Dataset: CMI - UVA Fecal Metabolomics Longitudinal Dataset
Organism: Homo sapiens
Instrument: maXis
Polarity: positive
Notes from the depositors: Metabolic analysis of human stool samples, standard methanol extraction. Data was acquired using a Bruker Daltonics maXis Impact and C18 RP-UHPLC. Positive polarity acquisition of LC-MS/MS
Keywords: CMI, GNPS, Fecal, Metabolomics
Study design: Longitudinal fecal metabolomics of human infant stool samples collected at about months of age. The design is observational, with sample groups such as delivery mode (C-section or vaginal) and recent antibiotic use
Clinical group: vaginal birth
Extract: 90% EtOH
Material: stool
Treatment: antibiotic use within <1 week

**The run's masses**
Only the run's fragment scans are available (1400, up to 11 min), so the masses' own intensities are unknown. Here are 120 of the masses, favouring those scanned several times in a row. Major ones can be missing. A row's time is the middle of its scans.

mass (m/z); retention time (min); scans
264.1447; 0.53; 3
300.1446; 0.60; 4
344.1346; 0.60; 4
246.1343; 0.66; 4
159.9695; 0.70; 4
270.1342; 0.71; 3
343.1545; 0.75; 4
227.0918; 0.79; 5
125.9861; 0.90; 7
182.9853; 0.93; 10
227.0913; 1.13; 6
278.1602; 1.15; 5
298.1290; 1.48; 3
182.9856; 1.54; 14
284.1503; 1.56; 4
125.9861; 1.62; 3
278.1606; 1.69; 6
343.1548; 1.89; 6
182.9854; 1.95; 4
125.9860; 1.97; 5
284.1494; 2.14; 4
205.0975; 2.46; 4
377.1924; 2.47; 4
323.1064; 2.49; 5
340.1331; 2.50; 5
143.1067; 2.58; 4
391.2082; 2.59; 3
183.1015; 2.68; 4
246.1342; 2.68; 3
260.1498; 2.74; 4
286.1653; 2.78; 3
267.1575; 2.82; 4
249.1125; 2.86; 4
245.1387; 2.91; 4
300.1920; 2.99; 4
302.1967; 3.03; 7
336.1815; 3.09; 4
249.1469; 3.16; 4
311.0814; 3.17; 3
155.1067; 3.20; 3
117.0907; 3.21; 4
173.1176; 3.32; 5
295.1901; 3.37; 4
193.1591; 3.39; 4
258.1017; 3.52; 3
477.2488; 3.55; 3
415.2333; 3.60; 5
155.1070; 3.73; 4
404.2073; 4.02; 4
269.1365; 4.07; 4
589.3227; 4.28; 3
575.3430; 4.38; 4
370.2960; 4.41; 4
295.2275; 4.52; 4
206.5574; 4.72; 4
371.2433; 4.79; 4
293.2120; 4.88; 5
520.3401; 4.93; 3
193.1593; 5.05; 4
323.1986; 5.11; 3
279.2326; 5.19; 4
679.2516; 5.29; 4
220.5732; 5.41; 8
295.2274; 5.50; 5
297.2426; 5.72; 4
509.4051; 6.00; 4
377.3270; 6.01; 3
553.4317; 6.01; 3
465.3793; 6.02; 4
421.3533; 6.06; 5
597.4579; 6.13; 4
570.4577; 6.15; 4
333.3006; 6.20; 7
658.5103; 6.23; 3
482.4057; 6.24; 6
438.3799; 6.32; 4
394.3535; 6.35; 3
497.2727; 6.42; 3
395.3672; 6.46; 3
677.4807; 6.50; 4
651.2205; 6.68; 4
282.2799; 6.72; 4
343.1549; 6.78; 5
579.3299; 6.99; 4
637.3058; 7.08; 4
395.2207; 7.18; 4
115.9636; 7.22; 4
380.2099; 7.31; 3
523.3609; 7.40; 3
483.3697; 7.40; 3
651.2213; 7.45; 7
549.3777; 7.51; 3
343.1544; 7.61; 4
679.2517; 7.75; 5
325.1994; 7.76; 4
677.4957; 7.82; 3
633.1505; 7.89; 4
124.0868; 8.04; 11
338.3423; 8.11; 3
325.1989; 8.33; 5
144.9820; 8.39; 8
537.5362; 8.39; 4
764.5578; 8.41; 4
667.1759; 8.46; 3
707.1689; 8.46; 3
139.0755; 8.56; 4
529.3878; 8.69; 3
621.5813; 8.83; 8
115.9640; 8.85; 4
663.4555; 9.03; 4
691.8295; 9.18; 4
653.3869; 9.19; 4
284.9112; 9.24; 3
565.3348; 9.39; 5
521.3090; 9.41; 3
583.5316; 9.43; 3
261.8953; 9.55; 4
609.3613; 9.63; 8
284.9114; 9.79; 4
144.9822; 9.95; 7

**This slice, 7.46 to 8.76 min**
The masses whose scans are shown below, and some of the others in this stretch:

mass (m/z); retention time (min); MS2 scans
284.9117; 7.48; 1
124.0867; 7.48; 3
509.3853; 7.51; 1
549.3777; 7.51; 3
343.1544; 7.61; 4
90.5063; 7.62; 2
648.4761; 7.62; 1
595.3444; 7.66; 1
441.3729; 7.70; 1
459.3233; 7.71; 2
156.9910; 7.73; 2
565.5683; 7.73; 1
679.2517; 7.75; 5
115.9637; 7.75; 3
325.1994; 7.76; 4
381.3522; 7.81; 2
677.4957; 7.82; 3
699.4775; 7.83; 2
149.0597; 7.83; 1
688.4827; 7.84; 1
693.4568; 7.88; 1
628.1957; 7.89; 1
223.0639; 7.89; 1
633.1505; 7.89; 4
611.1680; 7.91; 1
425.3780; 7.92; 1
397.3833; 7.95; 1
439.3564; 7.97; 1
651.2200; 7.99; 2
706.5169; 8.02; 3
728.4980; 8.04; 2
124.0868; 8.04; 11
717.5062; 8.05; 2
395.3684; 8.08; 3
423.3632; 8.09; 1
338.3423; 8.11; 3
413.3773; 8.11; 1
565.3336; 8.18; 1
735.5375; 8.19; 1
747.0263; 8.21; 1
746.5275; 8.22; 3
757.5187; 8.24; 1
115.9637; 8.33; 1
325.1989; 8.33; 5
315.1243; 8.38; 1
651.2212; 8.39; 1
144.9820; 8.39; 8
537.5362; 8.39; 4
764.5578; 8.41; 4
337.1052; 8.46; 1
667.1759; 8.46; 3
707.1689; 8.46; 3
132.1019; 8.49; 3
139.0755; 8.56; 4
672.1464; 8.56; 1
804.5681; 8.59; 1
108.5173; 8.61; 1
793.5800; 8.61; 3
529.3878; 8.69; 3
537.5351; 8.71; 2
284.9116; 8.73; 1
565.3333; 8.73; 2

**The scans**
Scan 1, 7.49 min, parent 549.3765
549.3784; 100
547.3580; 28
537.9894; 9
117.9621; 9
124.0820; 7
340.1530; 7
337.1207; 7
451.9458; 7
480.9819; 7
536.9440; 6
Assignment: The ion is C30H54NaO7+. Another ion of the same compound would help confirm this.

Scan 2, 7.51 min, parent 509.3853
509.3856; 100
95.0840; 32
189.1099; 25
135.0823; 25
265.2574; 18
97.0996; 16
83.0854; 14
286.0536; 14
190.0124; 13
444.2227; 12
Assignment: Ion formula probably C30H53O6+. A better scan would help confirm this. Some main peaks are unassigned, so the spectrum may be mixed.

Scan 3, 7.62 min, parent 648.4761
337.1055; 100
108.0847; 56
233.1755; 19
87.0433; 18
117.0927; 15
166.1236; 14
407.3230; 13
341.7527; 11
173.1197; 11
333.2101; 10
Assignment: Fragments with one fitting formula: 87.0433 C4H7O2+. No confident formula. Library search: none.

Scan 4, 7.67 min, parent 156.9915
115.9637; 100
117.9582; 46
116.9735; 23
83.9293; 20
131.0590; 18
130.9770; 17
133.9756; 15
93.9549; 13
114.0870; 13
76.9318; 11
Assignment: Reads as inorganic or metal-containing ion. Confidence 0.80.

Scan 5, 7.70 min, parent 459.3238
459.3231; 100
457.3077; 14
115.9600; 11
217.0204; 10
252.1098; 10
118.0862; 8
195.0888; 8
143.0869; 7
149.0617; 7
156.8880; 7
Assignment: Ion formula probably C27H43N2O4+. A better scan would help confirm this.

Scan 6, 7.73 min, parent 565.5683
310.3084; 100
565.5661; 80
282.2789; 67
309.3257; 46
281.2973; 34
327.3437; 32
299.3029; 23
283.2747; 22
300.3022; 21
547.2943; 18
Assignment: The ion is C36H73N2O2+. A better scan would help confirm this.

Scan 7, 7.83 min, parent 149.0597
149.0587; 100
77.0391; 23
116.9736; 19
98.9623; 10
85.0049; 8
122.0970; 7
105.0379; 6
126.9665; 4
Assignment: Ion C9H9O2+, likely [M+H]+ of C9H8O2; structure open.

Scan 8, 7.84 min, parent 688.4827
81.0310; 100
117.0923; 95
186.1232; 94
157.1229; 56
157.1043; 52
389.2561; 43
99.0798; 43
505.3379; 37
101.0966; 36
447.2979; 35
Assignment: Fragments with one fitting formula: 157.1229 C9H17O2+, 101.0966 C6H13O+. No confident formula. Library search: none.

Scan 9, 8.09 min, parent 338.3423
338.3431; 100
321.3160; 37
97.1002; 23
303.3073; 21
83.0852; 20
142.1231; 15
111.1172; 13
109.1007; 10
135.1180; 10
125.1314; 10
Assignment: Ion C22H44NO+, likely [M+H]+ of C22H43NO; structure open. Confidence 0.97. Likely class: Fatty Acyls.
Assigned peaks: 338.3431 = precursor; 321.3160 = C22H41O+; 142.1231 = C8H16NO+; 125.1314 = C9H17+; 111.1172 = C8H15+; 109.1007 = C8H13+; 97.1002 = C7H13+; 83.0852 = C6H11+

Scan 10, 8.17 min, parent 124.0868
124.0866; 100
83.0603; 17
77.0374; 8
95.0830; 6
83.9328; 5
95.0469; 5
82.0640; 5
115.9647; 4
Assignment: The ion is C6H10N3+. Confidence 1.00.
Assigned peaks: 124.0866 = precursor; 95.0469 = C4H5N3+•; 83.0603 = C4H7N2+; 82.0640 = C5H8N+

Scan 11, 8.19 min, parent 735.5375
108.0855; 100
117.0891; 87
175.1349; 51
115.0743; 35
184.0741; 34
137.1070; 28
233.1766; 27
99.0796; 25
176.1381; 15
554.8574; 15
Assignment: Fragments with one fitting formula: 137.1070 C8H13N2+. No confident formula. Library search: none.

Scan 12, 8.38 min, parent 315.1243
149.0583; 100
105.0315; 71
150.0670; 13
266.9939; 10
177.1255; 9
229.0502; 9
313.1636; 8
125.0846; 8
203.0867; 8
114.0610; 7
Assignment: Likely Diethylene glycol dibenzoate, O=C(OCCOCCOC(=O)c1ccccc1)c1ccccc1 or a close isomer (C18H18O5, [M+H]+). Confidence 0.84.
Ranked candidates for C18H18O5 [M+H]+: Diethylene glycol dibenzoate, O=C(OCCOCCOC(=O)c1ccccc1)c1ccccc1, p=0.42; none of these, p=0.58
Assigned peaks: 229.0502 = C13H9O4+; 150.0670 = C9H10O2+•; 149.0583 = C9H9O2+

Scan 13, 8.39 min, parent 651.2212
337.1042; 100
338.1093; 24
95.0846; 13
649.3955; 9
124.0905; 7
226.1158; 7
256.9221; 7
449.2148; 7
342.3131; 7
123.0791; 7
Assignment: Ion formula probably C36H36NaO10+. Confidence 0.67.
Assigned peaks: 123.0791 = C8H11O+; 95.0846 = C7H11+

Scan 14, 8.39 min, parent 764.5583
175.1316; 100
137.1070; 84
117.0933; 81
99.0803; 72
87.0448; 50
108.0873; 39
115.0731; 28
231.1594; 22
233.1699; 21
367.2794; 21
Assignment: Fragments with one fitting formula: 137.1070 C8H13N2+, 87.0448 C4H7O2+. No confident formula. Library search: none.

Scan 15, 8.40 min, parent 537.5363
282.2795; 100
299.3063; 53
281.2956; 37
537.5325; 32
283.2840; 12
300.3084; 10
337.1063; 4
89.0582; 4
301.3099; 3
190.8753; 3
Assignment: [M+H]+ of C34H68N2O2; a weak lead is N-[2-(hexadecanoylamino)ethyl]hexadecanamide, CCCCCCCCCCCCCCCC(=O)NCCNC(=O)CCCCCCCCCCCCCCC or something close to it. Confidence 0.63. Likely class: Fatty Acyls. A better scan would help confirm this.
Assigned peaks: 537.5325 = precursor; 299.3063 = C18H39N2O+; 282.2795 = C18H36NO+; 281.2956 = C18H37N2+

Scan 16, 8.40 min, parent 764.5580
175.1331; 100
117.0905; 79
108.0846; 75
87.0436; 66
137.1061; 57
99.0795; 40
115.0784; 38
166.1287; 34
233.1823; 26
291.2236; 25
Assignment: Fragments with one fitting formula: 87.0436 C4H7O2+. No confident formula. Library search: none.

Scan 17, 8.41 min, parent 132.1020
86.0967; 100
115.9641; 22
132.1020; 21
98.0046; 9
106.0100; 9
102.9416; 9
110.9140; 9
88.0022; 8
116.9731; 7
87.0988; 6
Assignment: [M+H]+ of C6H13NO2; a weak lead is Leucine, CC(C)CC(N)C(=O)O or something close to it. Confidence 0.51. Likely class: Carboxylic acids and derivatives.
Assigned peaks: 132.1020 = precursor; 86.0967 = C5H12N+

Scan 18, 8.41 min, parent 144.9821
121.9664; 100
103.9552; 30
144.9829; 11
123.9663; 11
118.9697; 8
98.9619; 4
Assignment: Reads as inorganic or metal-containing ion. Confidence 0.80.

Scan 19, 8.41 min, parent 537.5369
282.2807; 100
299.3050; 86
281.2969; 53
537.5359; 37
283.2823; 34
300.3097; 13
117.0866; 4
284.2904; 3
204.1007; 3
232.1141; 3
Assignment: The ion is C34H69N2O2+. A better scan would help confirm this.

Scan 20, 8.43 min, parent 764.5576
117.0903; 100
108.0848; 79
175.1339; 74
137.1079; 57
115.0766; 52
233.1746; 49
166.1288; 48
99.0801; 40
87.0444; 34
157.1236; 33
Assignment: Fragments with one fitting formula: 137.1079 C8H13N2+, 87.0444 C4H7O2+. No confident formula. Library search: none.

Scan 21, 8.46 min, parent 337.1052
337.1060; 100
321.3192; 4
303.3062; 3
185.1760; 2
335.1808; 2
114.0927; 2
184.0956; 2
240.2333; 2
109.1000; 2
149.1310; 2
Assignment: No confident formula. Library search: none.

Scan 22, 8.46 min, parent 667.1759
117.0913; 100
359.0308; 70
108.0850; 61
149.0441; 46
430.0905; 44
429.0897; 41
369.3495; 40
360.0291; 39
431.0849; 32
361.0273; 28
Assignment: Reads as siloxane background ion. A better scan would help confirm this. Confidence 0.93.

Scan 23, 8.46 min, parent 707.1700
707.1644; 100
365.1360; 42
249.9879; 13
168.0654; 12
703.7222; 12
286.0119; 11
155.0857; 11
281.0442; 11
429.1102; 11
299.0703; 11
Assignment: Fragments with one fitting formula: 155.0857 C12H11+. No confident formula. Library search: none.

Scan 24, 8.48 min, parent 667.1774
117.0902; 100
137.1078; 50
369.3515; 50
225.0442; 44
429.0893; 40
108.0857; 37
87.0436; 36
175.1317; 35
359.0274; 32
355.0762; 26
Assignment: Reads as siloxane background ion. A better scan would help confirm this. Confidence 0.93.

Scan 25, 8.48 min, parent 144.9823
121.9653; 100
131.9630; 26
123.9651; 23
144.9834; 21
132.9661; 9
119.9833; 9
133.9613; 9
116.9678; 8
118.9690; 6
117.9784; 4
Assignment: Reads as inorganic or metal-containing ion. Confidence 0.80.

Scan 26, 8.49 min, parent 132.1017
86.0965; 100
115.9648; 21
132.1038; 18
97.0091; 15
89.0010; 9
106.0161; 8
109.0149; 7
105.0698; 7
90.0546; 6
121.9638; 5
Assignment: [M+H]+ of C6H13NO2; a weak lead is Leucine, CC(C)CC(N)C(=O)O or something close to it. Confidence 0.51.
Assigned peaks: 90.0546 = C3H8NO2+; 86.0965 = C5H12N+

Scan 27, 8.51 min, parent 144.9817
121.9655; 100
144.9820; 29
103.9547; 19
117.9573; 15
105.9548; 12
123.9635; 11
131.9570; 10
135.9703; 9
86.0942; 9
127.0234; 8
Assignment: Reads as inorganic or metal-containing ion. Confidence 0.80.

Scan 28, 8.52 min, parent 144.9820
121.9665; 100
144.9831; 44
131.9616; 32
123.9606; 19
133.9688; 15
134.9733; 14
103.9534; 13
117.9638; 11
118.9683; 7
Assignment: Reads as inorganic or metal-containing ion. Confidence 0.80.

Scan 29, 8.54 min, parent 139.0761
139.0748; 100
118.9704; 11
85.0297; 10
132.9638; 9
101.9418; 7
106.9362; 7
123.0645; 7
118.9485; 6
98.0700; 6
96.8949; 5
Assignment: The ion is C8H11O2+. A better scan would help confirm this.

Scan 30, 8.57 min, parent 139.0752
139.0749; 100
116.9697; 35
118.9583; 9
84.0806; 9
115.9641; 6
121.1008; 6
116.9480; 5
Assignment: No confident formula. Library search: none.

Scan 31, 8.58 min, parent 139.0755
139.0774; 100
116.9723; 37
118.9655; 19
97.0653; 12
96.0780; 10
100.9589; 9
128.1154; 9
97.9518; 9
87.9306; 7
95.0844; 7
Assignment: Losses from the precursor: C2H2O to 97.0653, CO2 to 95.0844. Fragments with one fitting formula: 97.0653 C6H9O+. No confident formula. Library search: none.

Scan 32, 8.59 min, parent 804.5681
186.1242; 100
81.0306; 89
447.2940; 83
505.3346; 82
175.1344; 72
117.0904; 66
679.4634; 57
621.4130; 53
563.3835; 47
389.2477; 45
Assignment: No confident formula. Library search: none.

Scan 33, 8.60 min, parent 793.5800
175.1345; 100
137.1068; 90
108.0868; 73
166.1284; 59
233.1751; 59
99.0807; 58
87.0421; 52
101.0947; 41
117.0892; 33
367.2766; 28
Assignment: Fragments with one fitting formula: 137.1068 C8H13N2+, 99.0807 C6H11O+. No confident formula. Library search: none.

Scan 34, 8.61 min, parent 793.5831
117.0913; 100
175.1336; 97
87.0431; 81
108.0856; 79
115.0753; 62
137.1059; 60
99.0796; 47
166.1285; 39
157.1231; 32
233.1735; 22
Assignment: Fragments with one fitting formula: 117.0913 C6H13O2+, 87.0431 C4H7O2+. No confident formula. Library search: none.

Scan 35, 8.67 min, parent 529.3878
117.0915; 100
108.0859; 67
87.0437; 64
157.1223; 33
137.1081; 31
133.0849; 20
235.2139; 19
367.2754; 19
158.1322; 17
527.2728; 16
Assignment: Ion formula probably C33H53O5+. A better scan would help confirm this. Some main peaks are unassigned, so the spectrum may be mixed.

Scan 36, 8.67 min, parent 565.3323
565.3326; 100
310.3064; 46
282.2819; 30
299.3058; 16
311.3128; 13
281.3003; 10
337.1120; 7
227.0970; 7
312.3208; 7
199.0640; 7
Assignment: No confident formula. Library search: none.

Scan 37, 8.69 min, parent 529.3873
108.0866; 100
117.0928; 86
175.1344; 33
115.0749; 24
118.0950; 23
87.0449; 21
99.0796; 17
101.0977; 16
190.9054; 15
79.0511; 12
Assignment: Ion formula probably C33H53O5+. A better scan would help confirm this. Some main peaks are unassigned, so the spectrum may be mixed.

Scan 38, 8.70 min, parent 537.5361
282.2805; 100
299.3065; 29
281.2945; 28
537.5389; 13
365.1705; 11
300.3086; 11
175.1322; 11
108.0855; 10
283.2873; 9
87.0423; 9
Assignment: Ion formula probably C34H69N2O2+. A better scan would help confirm this.

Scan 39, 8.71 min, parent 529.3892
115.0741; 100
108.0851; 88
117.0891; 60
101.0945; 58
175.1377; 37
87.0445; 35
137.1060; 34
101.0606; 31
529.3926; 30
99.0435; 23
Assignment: Ion formula probably C33H53O5+. A better scan would help confirm this. Some main peaks are unassigned, so the spectrum may be mixed.

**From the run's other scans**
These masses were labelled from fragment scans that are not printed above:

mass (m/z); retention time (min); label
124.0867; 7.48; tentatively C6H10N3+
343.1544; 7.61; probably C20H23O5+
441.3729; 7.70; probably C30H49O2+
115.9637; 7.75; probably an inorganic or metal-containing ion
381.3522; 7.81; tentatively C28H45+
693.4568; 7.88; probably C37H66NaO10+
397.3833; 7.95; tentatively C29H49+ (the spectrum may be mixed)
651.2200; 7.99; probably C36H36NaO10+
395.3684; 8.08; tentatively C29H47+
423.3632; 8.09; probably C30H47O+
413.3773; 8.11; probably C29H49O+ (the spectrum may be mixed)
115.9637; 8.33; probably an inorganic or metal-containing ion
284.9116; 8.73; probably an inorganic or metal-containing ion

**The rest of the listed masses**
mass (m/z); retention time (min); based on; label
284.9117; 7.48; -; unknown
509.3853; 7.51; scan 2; tentatively C30H53O6+ (the spectrum may be mixed)
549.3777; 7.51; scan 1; probably C30H54NaO7+
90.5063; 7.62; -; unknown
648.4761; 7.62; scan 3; unknown
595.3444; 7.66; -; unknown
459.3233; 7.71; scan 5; tentatively C27H43N2O4+
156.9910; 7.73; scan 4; probably an inorganic or metal-containing ion
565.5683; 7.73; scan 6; probably C36H73N2O2+
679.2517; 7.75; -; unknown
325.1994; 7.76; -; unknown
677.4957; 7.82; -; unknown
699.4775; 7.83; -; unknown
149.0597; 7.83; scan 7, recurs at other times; probably C9H8O2 [M+H]+ (perhaps background, or a peak's tail)
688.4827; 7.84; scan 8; unknown
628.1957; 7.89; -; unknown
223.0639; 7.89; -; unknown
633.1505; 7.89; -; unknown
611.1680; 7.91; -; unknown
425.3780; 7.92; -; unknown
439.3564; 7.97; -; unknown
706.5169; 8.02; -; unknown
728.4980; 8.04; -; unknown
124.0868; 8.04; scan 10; C6H10N3+
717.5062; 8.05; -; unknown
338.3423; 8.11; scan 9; probably C22H43NO [M+H]+
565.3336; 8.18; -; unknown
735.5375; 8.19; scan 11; unknown
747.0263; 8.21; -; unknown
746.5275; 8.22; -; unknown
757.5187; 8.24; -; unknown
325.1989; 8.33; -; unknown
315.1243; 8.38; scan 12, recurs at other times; likely Diethylene glycol dibenzoate or an isomer, C18H18O5 [M+H]+, usually a lab contaminant (perhaps background, or a peak's tail)
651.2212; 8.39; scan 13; tentatively C36H36NaO10+
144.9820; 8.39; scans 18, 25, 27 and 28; probably an inorganic or metal-containing ion
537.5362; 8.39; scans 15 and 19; tentatively N-[2-(hexadecanoylamino)ethyl]hexadecanamide or an isomer, C34H68N2O2 [M+H]+, usually a lab contaminant
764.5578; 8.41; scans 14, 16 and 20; unknown
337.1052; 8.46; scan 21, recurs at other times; unknown (perhaps background, or a peak's tail)
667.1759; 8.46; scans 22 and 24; probably a siloxane background ion
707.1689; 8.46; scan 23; unknown
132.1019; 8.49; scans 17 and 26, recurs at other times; tentatively Leucine or an isomer, C6H13NO2 [M+H]+ (perhaps background, or a peak's tail)
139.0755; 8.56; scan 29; probably C8H11O2+
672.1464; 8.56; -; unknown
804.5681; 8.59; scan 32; unknown
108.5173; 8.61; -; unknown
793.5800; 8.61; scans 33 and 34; unknown
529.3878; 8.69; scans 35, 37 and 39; tentatively C33H53O5+ (the spectrum may be mixed)
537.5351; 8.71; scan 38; tentatively C34H69N2O2+
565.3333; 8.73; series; likely an ethoxylated polymer, in a series 44.026 Da apart in neutral mass